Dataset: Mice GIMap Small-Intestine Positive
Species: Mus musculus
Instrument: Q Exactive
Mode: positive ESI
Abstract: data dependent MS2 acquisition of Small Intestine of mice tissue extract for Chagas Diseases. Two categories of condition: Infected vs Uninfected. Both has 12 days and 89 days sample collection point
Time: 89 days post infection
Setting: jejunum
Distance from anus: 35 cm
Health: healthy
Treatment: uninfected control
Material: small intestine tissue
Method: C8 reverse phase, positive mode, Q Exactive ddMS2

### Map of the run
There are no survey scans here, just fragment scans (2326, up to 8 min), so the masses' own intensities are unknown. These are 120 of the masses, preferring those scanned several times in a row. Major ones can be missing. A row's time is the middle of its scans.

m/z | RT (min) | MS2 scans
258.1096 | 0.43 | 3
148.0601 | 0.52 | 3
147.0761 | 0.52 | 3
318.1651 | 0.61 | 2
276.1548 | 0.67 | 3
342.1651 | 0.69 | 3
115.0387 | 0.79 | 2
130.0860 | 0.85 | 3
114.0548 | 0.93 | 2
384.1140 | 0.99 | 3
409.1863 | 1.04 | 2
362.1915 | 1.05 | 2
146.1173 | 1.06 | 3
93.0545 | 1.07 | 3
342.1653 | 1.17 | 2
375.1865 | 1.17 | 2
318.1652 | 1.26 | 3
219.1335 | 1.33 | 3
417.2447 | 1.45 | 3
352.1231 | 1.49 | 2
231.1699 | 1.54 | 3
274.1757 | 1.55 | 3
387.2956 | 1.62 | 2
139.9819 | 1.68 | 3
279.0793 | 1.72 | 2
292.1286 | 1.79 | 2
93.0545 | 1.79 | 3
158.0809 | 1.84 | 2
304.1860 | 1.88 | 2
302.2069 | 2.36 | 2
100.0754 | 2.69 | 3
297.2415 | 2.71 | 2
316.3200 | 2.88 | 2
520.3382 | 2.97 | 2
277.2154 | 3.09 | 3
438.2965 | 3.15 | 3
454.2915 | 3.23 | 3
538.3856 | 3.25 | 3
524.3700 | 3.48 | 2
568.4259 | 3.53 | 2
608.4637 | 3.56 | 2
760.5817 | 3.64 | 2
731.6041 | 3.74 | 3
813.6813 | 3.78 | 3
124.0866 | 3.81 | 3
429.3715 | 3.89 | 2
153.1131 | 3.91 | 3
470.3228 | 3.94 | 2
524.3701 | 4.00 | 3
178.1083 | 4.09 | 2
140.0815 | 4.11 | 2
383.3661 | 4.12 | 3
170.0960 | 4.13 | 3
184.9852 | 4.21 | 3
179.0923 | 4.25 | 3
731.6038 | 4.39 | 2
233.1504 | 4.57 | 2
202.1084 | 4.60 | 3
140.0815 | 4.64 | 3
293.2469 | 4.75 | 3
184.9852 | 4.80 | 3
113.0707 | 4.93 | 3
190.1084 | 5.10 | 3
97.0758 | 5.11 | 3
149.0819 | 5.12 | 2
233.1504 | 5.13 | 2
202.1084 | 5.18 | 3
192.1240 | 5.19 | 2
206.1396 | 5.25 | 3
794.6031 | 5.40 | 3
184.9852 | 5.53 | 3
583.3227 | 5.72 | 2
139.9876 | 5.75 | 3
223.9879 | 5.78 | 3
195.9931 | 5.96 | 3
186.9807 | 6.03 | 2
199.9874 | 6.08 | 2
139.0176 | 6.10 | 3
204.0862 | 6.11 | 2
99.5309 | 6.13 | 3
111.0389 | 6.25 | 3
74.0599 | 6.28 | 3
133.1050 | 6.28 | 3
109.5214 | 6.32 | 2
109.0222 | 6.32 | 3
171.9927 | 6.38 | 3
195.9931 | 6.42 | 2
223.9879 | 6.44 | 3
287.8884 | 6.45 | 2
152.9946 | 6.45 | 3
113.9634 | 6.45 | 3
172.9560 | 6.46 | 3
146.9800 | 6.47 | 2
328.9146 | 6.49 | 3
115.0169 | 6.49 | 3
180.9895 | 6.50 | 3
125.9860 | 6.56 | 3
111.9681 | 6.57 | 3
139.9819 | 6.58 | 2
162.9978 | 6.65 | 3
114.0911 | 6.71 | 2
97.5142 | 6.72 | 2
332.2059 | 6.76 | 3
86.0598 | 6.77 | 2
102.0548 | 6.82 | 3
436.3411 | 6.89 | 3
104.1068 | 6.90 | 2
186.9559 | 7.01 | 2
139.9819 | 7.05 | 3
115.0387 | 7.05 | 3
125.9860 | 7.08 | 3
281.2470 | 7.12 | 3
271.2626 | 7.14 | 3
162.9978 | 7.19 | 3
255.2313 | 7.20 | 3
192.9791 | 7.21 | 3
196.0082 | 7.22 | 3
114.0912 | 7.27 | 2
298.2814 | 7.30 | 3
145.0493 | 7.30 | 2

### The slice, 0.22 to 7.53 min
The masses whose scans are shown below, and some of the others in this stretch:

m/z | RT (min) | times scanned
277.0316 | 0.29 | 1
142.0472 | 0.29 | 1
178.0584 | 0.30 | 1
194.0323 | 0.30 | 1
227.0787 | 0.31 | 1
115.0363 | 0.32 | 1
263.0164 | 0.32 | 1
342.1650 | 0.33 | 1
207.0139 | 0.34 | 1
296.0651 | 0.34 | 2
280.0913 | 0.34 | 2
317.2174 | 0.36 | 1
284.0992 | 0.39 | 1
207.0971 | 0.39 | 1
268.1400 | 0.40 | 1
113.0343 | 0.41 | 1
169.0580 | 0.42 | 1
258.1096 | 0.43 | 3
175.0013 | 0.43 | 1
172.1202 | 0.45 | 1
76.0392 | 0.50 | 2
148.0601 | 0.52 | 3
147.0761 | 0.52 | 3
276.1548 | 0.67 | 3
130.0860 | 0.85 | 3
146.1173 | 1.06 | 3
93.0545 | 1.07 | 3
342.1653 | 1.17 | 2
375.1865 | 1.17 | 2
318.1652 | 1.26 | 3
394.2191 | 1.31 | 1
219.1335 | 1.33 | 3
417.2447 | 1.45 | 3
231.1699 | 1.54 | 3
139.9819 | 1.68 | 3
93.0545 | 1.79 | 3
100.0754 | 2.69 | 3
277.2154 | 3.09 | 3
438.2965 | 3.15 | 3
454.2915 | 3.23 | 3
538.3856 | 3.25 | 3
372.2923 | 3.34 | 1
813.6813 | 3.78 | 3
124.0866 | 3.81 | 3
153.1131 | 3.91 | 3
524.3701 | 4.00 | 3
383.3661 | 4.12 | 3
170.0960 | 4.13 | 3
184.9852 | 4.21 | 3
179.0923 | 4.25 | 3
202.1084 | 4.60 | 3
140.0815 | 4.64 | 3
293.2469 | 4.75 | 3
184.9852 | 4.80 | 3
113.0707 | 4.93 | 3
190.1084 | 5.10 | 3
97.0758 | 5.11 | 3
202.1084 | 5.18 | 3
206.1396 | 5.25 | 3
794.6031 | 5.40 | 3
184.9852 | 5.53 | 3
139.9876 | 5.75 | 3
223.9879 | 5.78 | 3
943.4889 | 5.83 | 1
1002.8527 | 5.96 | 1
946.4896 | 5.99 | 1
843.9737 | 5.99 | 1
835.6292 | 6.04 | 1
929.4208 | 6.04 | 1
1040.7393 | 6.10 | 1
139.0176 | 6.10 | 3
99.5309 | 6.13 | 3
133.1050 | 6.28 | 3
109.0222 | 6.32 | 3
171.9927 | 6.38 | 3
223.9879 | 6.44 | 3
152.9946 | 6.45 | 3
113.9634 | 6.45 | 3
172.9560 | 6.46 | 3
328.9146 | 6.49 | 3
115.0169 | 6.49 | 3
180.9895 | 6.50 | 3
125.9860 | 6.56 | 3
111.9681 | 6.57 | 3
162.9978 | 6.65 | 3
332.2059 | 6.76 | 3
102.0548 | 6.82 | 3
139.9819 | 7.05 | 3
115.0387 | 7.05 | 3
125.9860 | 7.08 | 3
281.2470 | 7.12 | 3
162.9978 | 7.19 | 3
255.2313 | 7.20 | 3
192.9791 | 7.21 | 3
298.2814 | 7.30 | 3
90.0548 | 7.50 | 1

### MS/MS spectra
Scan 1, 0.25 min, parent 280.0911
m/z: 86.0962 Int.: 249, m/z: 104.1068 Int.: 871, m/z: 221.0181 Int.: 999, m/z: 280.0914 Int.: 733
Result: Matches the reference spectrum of Glycero-3-phosphocholine. Formula C8H20NO6P, ion [M+Na]+, structure C[N+](C)(C)CCOP(=O)([O-])OCC(O)CO. Class: Lipids and lipid-like molecules / Glycerophospholipids.
Annotated peaks: 86.0962 = C5H12N+ | 104.1068 = C5H14NO+ choline | 221.0181 = C5H11NaO6P+ | 280.0914 = C8H20NNaO6P+ precursor

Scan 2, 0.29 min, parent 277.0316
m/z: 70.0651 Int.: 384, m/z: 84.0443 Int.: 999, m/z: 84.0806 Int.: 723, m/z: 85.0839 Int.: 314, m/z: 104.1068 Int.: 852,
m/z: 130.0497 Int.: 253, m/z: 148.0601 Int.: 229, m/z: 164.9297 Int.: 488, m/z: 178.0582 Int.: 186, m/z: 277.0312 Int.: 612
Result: Likely inorganic or metal-containing ion. A better scan would help confirm this.

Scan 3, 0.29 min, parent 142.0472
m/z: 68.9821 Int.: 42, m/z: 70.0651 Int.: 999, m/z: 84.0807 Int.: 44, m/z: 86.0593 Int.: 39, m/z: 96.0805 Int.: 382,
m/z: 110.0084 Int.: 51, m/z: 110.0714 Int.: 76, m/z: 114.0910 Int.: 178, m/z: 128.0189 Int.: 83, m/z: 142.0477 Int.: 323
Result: Best ion formula, uncertain: C4H9NNaO3+.
Chance of each structure for C4H9NO3 [M+Na]+: threonine, CC(O)C(N)C(=O)O (23%) | none of these (77%)

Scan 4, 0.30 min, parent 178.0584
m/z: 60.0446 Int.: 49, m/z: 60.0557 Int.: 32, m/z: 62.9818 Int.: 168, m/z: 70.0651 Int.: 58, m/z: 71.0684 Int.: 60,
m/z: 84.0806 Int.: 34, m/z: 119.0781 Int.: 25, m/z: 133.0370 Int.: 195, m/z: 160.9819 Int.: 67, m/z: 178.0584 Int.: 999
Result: [M+Na]+ of C6H9N3O2: histidine, NC(Cc1c[nH]cn1)C(=O)O.

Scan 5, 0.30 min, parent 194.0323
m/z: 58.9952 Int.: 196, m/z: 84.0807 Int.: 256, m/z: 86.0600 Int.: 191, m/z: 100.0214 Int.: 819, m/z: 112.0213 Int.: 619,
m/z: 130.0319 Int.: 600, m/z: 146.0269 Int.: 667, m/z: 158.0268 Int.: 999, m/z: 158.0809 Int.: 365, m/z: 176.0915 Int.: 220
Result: Comes out with scan 4, and the two masses fit one molecule, C6H9N3O2, as [M+Na]+ there and [M+K]+ here. That would make the ion C6H9KN3O2+.

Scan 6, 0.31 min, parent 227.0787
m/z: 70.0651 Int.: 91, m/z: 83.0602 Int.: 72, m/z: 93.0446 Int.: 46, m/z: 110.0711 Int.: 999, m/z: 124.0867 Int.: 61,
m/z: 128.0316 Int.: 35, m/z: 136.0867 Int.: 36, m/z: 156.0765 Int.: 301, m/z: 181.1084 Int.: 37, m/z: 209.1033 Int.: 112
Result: Ion formula C11H12N2NaO2+; adduct and structure open. Another ion of the same compound would help confirm this.

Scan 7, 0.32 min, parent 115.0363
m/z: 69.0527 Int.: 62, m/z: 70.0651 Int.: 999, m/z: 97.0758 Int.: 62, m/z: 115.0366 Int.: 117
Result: Formula: undetermined. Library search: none.

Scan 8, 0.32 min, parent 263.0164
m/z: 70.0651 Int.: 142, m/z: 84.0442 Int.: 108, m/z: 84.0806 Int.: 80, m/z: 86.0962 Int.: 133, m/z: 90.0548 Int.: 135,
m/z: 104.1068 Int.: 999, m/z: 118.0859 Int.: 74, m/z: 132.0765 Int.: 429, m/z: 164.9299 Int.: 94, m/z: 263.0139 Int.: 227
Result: Low-mass fragments fit 84.0442 C4H6NO+. Formula: undetermined. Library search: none.

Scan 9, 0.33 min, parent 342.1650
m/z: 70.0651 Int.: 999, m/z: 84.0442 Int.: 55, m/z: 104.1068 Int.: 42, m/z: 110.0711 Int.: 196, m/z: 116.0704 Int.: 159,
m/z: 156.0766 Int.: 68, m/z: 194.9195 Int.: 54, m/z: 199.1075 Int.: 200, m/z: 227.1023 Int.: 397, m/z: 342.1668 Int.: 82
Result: Likely Pro-Glu-Pro, O=C(O)CCC(NC(=O)C1CCCN1)C(=O)N1CCCC1C(=O)O or a close isomer (C15H23N3O6, [M+H]+). Likely class: Polypeptides.
Annotated peaks: 70.0651 = C4H8N+ | 84.0442 = C4H6NO+ | 104.1068 = C5H14NO+ | 110.0711 = C5H8N3+ | 116.0704 = C5H10NO2+ | 156.0766 = C6H10N3O2+ | 199.1075 = C9H15N2O3+ | 227.1023 = C10H15N2O4+ | 342.1668 = C15H24N3O6+ precursor

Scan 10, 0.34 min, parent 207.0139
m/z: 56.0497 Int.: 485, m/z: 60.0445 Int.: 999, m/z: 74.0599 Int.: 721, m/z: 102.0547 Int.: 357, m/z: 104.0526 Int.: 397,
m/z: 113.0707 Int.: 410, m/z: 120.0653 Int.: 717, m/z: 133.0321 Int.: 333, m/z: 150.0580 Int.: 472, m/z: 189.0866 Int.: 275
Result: Best ion formula, uncertain: C5H9KN2NaO3+. Another ion of the same compound would help confirm this.
Annotated peaks: 56.0497 = C3H6N+ | 60.0445 = C2H6NO+ | 74.0599 = C3H8NO+ | 102.0547 = C4H8NO2+

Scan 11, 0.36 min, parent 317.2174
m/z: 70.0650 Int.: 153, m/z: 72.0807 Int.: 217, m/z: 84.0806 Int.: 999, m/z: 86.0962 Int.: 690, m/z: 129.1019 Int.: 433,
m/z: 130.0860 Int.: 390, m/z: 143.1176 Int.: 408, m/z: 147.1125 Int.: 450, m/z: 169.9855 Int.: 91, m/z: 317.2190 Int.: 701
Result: C14H29N4O4+; most likely C14H28N4O4 as [M+H]+. No structure assigned. Likely class: Polypeptides.
Annotated peaks: 70.0650 = C4H8N+ | 72.0807 = C4H10N+ | 84.0806 = C5H10N+ | 86.0962 = C5H12N+ | 129.1019 = C6H13N2O+ | 130.0860 = C6H12NO2+ | 143.1176 = C7H15N2O+ | 147.1125 = C6H15N2O2+ | 317.2190 = C14H29N4O4+ precursor
Chance of each structure for C14H28N4O4 [M+H]+: leucylglycyllysine, CC(C)CC(N)C(=O)NCC(=O)NC(CCCCN)C(=O)O (9%) | isoleucylglycyllysine, CCC(C)C(N)C(=O)NCC(=O)NC(CCCCN)C(=O)O (7%) | glycylisoleucyllysine, CCC(C)C(NC(=O)CN)C(=O)NC(CCCCN)C(=O)O (4%) | none of these (80%)

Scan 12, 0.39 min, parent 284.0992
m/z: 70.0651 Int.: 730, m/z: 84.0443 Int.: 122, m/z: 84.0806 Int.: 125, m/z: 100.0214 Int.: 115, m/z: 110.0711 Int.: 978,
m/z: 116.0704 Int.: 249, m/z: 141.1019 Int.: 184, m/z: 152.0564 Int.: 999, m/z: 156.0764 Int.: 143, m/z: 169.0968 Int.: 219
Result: Best ion formula, uncertain: C10H14N5O5+. A better scan would help confirm this.
Annotated peaks: 70.0651 = C4H8N+ | 84.0443 = C4H6NO+ | 84.0806 = C5H10N+ | 110.0711 = C5H8N3+ | 116.0704 = C5H10NO2+ | 141.1019 = C7H13N2O+ | 152.0564 = C5H6N5O+ | 156.0764 = C6H10N3O2+ | 169.0968 = C8H13N2O2+
Chance of each structure for C10H13N5O5 [M+H]+: Nc1nc2c(ncn2CC2OC(O)C(O)C2O)c(=O)[nH]1 (4%) | Nc1nc2c(ncn2C2(O)CC(O)C(CO)O2)c(=O)[nH]1 (3%) | O=c1[nH]c(NC2OC(CO)C(O)C2O)nc2nc[nH]c12 (3%) | Crotonoside, Nc1nc(O)nc2c1ncn2C1OC(CO)C(O)C1O (3%) | none of these (87%)

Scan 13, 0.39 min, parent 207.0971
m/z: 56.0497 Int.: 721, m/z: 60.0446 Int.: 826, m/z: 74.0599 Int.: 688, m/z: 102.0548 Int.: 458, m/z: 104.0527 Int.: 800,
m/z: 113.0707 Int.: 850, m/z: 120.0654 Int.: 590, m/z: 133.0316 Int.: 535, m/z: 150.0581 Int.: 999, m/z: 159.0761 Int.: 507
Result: Ion formula C7H15N2O5+; adduct and structure open. Likely class: Carboxylic acids and derivatives.
Annotated peaks: 56.0497 = C3H6N+ | 60.0446 = C2H6NO+ | 74.0599 = C3H8NO+ | 102.0548 = C4H8NO2+ | 113.0707 = C5H9N2O+ | 120.0654 = C4H10NO3+ | 159.0761 = C6H11N2O3+

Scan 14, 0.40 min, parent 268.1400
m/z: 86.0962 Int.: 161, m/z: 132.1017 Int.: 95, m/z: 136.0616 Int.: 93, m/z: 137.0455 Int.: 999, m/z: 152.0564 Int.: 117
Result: C11H18N5O3+; most likely C11H17N5O3 as [M+H]+. No structure assigned. Likely class: Carboxylic acids and derivatives.
Annotated peaks: 86.0962 = C5H12N+ | 132.1017 = C6H14NO2+ | 136.0616 = C5H6N5+ | 137.0455 = C5H5N4O+ | 152.0564 = C5H6N5O+

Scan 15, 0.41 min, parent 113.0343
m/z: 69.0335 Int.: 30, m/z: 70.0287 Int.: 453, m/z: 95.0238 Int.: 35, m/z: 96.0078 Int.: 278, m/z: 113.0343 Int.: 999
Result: Tentatively Uracil, O=c1cc[nH]c(=O)[nH]1 or a related isomer (C4H4N2O2, [M+H]+). Likely class: Diazines.
Annotated peaks: 70.0287 = C3H4NO+ | 95.0238 = C4H3N2O+ | 96.0078 = C4H2NO2+ | 113.0343 = C4H5N2O2+ precursor
Chance of each structure for C4H4N2O2 [M+H]+: Uracil, O=c1cc[nH]c(=O)[nH]1 (39%) | none of these (61%)

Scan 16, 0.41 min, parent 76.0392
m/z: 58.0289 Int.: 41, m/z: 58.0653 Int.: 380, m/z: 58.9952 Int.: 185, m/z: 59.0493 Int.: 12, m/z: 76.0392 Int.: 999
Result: C2H6NO2+; most likely C2H5NO2 as [M+H]+. No structure assigned.

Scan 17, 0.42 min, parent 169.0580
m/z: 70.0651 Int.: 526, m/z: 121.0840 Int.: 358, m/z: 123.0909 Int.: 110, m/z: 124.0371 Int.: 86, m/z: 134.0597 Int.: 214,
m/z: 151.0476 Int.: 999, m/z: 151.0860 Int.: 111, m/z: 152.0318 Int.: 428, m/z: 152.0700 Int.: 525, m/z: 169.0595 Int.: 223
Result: Tentatively Glutamine, NC(=O)CCC(N)C(=O)O (C5H10N2O3, [M+Na]+). Likely class: Carboxylic acids and derivatives.
Annotated peaks: 70.0651 = C4H8N+ | 124.0371 = C4H7NNaO2+ | 151.0476 = C5H8N2NaO2+ | 152.0318 = C5H7NNaO3+ | 169.0595 = C5H10N2NaO3+ precursor
Chance of each structure for C5H10N2O3 [M+Na]+: Glutamine, NC(=O)CCC(N)C(=O)O (53%) | Isoglutamine, NC(=O)C(N)CCC(=O)O (5%) | none of these (42%)

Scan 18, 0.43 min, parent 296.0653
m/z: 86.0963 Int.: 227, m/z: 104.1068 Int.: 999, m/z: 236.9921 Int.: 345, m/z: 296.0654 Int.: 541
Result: Comes out with scan 1, and together they fit one molecule, C8H20NO6P, as [M+Na]+ there and [M+K]+ here. [M+K]+ of C8H20NO6P, probably Glycero-3-phosphocholine, C[N+](C)(C)CCOP(=O)([O-])OCC(O)CO. Likely class: Glycerophospholipids.
Annotated peaks: 86.0963 = C5H12N+ | 104.1068 = C5H14NO+ choline | 236.9921 = C5H11KO6P+ | 296.0654 = C8H20KNO6P+ precursor
Chance of each structure for C8H20NO6P [M+K]+: Glycero-3-phosphocholine, C[N+](C)(C)CCOP(=O)([O-])OCC(O)CO (87%) | none of these (13%)

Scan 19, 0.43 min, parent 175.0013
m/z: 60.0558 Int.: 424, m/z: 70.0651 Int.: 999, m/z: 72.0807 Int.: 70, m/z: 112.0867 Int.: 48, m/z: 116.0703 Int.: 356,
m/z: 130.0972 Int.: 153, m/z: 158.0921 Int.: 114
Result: Best ion formula, uncertain: C5H4KN4O+. Another ion of the same compound would help confirm this. Some main peaks are unassigned, so the spectrum may be mixed.

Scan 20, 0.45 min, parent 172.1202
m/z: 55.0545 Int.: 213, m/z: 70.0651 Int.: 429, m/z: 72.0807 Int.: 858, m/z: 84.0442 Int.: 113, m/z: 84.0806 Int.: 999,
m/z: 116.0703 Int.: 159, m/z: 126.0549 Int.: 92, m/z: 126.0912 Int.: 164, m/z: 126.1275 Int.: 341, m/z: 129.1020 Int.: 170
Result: Low-mass fragments fit 129.1020 C6H13N2O+, 126.1275 C8H16N+, 126.0912 C7H12NO+, 116.0703 C5H10NO2+. Formula: undetermined. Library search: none.

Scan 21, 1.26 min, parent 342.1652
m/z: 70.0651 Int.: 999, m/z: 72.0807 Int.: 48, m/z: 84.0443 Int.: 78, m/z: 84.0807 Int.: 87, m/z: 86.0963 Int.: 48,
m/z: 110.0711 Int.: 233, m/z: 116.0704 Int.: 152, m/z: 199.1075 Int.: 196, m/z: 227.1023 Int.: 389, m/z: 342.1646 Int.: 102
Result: Likely Pro-Glu-Pro, O=C(O)CCC(NC(=O)C1CCCN1)C(=O)N1CCCC1C(=O)O or a close isomer (C15H23N3O6, [M+H]+). Likely class: Polypeptides.
Annotated peaks: 70.0651 = C4H8N+ | 72.0807 = C4H10N+ | 84.0443 = C4H6NO+ | 84.0807 = C5H10N+ | 86.0963 = C5H12N+ | 110.0711 = C5H8N3+ | 116.0704 = C5H10NO2+ | 199.1075 = C9H15N2O3+ | 227.1023 = C10H15N2O4+ | 342.1646 = C15H24N3O6+ precursor

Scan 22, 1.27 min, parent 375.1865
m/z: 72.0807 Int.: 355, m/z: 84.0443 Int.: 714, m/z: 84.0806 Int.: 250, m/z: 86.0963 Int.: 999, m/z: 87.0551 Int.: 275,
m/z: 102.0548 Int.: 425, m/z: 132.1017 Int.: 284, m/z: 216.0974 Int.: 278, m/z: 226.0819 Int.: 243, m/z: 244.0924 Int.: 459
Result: Tentatively Asn-Glu-Ile, CCC(C)C(NC(=O)C(CCC(=O)O)NC(=O)C(N)CC(N)=O)C(=O)O or a related isomer (C15H26N4O7, [M+H]+). Likely class: Polypeptides.
Annotated peaks: 72.0807 = C4H10N+ | 84.0443 = C4H6NO+ | 84.0806 = C5H10N+ | 86.0963 = C5H12N+ | 87.0551 = C3H7N2O+ | 102.0548 = C4H8NO2+ | 132.1017 = C6H14NO2+ | 216.0974 = C8H14N3O4+ | 226.0819 = C9H12N3O4+ | 244.0924 = C9H14N3O5+
Chance of each structure for C15H26N4O7 [M+H]+: Asn-Glu-Ile, CCC(C)C(NC(=O)C(CCC(=O)O)NC(=O)C(N)CC(N)=O)C(=O)O (34%) | Asn-Glu-Leu, CC(C)CC(NC(=O)C(CCC(=O)O)NC(=O)C(N)CC(N)=O)C(=O)O (3%) | none of these (63%)

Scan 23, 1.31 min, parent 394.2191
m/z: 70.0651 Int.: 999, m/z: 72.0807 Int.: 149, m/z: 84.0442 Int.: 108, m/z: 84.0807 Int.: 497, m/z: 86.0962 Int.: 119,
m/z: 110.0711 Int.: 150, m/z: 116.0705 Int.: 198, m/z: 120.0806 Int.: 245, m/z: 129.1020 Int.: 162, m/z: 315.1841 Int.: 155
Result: Low-mass fragments fit 129.1020 C6H13N2O+, 120.0806 C8H10N+, 116.0705 C5H10NO2+, 110.0711 C5H8N3+, 86.0962 C5H12N+, 84.0807 C5H10N+, 84.0442 C4H6NO+, 72.0807 C4H10N+, 70.0651 C4H8N+. Formula: undetermined. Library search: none.

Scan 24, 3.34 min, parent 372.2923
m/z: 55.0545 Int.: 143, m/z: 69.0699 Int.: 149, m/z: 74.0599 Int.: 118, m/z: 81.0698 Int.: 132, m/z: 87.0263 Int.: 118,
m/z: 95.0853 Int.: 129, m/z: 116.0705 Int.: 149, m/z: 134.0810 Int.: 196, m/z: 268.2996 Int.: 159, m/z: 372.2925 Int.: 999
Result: C21H42NO2S+; most likely C21H41NO2S as [M+H]+. No structure assigned. Likely class: Carboxylic acids and derivatives.
Annotated peaks: 55.0545 = C4H7+ | 69.0699 = C5H9+ | 74.0599 = C3H8NO+ | 81.0698 = C6H9+ | 87.0263 = C4H7S+ | 95.0853 = C7H11+ | 116.0705 = C5H10NO2+ | 268.2996 = C18H38N+ | 372.2925 = C21H42NO2S+ precursor
Chance of each structure for C21H41NO2S [M+H]+: CCCCCCCCCCCCCCCCCC1NC(C(=O)O)CS1 (in silico) (20%) | none of these (80%)

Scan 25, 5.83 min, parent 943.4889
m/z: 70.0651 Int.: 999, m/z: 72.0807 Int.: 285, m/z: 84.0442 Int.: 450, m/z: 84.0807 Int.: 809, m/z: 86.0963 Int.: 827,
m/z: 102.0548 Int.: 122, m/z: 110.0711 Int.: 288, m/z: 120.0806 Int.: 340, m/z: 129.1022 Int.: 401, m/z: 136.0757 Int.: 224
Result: Low-mass fragments fit 136.0757 C8H10NO+, 129.1022 C6H13N2O+, 120.0806 C8H10N+, 110.0711 C5H8N3+, 102.0548 C4H8NO2+, 86.0963 C5H12N+, 84.0807 C5H10N+, 84.0442 C4H6NO+, 72.0807 C4H10N+, 70.0651 C4H8N+. Formula: undetermined. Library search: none.

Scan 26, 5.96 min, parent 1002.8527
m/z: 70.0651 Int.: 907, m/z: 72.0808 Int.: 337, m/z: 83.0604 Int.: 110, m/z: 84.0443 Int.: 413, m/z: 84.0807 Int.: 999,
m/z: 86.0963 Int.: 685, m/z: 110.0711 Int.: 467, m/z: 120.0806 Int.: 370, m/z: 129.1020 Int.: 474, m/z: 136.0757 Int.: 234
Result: Low-mass fragments fit 136.0757 C8H10NO+, 129.1020 C6H13N2O+, 120.0806 C8H10N+, 110.0711 C5H8N3+, 86.0963 C5H12N+, 84.0807 C5H10N+, 84.0443 C4H6NO+, 83.0604 C4H7N2+, 72.0808 C4H10N+, 70.0651 C4H8N+. Formula: undetermined. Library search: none.

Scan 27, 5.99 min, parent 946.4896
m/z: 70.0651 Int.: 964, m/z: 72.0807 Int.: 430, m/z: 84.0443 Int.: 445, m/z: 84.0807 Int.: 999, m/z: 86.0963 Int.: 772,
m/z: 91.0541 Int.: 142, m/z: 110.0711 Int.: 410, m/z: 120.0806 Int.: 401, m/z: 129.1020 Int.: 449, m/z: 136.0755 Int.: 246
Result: Low-mass fragments fit 136.0755 C8H10NO+, 129.1020 C6H13N2O+, 120.0806 C8H10N+, 110.0711 C5H8N3+, 91.0541 C7H7+, 86.0963 C5H12N+, 84.0807 C5H10N+, 84.0443 C4H6NO+, 72.0807 C4H10N+, 70.0651 C4H8N+. Formula: undetermined. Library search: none.

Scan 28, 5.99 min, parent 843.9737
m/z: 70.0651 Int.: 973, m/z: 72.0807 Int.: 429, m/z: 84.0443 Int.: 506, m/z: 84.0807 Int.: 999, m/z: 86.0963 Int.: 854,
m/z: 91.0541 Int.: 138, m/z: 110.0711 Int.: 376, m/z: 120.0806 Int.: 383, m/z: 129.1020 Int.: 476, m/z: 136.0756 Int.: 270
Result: Low-mass fragments fit 136.0756 C8H10NO+, 129.1020 C6H13N2O+, 120.0806 C8H10N+, 110.0711 C5H8N3+, 91.0541 C7H7+, 86.0963 C5H12N+, 84.0807 C5H10N+, 84.0443 C4H6NO+, 72.0807 C4H10N+, 70.0651 C4H8N+. Formula: undetermined. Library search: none.

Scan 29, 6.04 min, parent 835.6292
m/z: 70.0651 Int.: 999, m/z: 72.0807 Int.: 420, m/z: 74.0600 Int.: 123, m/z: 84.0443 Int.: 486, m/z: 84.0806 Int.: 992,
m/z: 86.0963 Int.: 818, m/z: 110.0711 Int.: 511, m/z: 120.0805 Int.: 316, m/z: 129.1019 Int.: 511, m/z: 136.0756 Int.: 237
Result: Low-mass fragments fit 136.0756 C8H10NO+, 129.1019 C6H13N2O+, 120.0805 C8H10N+, 110.0711 C5H8N3+, 86.0963 C5H12N+, 84.0806 C5H10N+, 84.0443 C4H6NO+, 74.0600 C3H8NO+, 72.0807 C4H10N+, 70.0651 C4H8N+. Formula: undetermined. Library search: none.

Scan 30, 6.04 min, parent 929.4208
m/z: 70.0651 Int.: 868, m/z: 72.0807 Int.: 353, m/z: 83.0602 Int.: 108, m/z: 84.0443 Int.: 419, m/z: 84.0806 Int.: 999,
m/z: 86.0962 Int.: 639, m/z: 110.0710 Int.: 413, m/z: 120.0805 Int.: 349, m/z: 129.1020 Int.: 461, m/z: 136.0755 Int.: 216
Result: Low-mass fragments fit 136.0755 C8H10NO+, 129.1020 C6H13N2O+, 120.0805 C8H10N+, 110.0710 C5H8N3+, 86.0962 C5H12N+, 84.0806 C5H10N+, 84.0443 C4H6NO+, 83.0602 C4H7N2+, 72.0807 C4H10N+, 70.0651 C4H8N+. Formula: undetermined. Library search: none.

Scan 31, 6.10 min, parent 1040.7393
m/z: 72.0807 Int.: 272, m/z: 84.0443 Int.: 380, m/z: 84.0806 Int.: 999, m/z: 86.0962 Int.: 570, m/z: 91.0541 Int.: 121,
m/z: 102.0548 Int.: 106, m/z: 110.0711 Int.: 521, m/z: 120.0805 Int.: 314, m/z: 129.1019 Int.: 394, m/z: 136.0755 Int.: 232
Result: Low-mass fragments fit 136.0755 C8H10NO+, 129.1019 C6H13N2O+, 120.0805 C8H10N+, 110.0711 C5H8N3+, 102.0548 C4H8NO2+, 91.0541 C7H7+, 86.0962 C5H12N+, 84.0806 C5H10N+, 84.0443 C4H6NO+, 72.0807 C4H10N+. Formula: undetermined. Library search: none.

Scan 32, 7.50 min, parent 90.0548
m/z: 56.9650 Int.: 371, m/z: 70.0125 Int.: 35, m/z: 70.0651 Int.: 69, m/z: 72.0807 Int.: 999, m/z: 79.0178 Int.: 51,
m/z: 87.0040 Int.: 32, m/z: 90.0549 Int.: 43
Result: Ion formula C3H8NO2+; adduct and structure open. Some main peaks are unassigned, so the spectrum may be mixed.

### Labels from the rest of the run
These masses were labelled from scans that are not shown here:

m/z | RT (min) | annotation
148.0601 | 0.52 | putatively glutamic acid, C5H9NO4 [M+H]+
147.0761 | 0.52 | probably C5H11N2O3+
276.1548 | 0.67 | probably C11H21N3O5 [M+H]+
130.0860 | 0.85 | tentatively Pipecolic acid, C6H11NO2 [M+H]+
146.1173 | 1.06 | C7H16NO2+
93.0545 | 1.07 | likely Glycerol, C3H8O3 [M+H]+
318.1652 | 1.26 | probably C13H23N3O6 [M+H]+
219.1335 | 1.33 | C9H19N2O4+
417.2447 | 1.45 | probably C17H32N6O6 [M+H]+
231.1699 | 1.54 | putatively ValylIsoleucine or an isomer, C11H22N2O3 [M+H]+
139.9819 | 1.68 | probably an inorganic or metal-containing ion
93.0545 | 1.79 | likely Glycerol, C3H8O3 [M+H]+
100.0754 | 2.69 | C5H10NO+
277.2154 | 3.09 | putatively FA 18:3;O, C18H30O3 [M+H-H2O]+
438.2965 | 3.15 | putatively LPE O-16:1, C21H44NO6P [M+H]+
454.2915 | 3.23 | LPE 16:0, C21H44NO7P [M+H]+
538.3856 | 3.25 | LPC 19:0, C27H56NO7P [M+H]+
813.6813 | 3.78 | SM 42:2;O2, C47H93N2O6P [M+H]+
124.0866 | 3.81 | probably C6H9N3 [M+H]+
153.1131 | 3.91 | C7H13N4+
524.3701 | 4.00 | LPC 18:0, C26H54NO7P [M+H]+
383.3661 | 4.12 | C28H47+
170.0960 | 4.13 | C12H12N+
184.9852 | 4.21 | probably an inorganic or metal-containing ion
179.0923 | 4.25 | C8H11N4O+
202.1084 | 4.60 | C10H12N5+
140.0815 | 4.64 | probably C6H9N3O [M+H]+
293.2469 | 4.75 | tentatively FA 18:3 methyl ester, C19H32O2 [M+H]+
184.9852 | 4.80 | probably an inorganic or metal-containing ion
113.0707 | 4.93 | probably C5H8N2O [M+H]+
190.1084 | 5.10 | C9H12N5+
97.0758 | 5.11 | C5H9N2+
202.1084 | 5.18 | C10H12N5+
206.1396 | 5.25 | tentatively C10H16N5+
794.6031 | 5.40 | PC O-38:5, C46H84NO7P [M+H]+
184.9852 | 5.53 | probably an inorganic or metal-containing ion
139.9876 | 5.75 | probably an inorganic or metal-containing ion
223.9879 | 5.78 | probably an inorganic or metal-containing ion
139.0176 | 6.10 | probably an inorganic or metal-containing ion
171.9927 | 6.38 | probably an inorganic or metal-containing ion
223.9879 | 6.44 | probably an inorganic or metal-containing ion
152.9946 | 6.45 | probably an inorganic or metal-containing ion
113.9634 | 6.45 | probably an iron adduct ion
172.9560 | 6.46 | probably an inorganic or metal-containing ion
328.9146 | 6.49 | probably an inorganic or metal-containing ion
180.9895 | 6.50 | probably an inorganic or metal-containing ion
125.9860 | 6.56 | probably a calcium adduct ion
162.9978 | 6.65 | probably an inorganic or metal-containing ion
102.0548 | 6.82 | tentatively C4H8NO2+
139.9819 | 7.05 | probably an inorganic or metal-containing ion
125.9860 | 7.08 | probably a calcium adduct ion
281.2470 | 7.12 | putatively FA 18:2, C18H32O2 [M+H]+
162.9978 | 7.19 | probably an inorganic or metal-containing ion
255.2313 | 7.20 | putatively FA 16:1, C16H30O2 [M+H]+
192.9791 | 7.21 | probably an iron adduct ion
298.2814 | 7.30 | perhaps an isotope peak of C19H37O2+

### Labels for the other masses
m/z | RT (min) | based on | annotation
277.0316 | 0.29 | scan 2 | probably an inorganic or metal-containing ion
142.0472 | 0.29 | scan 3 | tentatively C4H9NNaO3+
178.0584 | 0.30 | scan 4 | likely histidine, C6H9N3O2 [M+Na]+
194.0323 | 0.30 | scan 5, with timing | probably [M+K]+ of the molecule that gives 178.0584 (likely histidine)
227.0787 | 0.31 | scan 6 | probably C11H12N2NaO2+
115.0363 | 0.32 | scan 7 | no label
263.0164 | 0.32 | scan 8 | no label
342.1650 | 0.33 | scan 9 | likely Pro-Glu-Pro or an isomer, C15H23N3O6 [M+H]+
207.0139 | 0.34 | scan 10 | tentatively C5H9KN2NaO3+
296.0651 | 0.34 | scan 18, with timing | probably [M+K]+ of the molecule that gives 280.0913 (putatively Glycero-3-phosphocholine)
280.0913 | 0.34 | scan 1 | putatively Glycero-3-phosphocholine, C8H20NO6P [M+Na]+
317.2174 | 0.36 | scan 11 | probably C14H28N4O4 [M+H]+
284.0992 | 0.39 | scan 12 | tentatively C10H14N5O5+
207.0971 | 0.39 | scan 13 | C7H15N2O5+
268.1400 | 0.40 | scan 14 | probably C11H17N5O3 [M+H]+
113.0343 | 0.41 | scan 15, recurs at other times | tentatively Uracil or an isomer, C4H4N2O2 [M+H]+ (perhaps background, or a peak's tail)
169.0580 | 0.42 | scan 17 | tentatively Glutamine, C5H10N2O3 [M+Na]+
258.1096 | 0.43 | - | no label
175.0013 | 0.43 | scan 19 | tentatively C5H4KN4O+ (the spectrum may be mixed)
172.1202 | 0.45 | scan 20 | no label
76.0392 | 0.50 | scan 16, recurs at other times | probably C2H5NO2 [M+H]+ (perhaps background, or a peak's tail)
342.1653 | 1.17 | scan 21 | likely Pro-Glu-Pro or an isomer, C15H23N3O6 [M+H]+
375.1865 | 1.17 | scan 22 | tentatively Asn-Glu-Ile or an isomer, C15H26N4O7 [M+H]+
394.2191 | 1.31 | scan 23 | no label
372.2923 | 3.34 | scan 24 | probably C21H41NO2S [M+H]+
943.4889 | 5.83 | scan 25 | no label
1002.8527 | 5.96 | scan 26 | no label
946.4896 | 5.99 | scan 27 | no label
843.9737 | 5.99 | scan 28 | no label
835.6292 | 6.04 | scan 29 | no label
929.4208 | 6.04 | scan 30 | no label
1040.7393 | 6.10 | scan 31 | no label
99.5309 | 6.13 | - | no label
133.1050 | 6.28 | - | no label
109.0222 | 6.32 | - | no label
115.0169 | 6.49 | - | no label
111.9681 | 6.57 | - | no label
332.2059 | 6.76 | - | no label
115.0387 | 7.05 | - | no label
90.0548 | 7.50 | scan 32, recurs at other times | probably C3H8NO2+ (the spectrum may be mixed) (perhaps background, or a peak's tail)

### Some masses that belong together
- At 0.30 min, 2 masses probably come from one molecule, likely histidine (C6H9N3O2): 178.0584 [M+Na]+ and 194.0323 [M+K]+.
- At 0.34 min, 2 masses probably come from one molecule, putatively Glycero-3-phosphocholine (C8H20NO6P): 280.0913 [M+Na]+ and 296.0651 [M+K]+.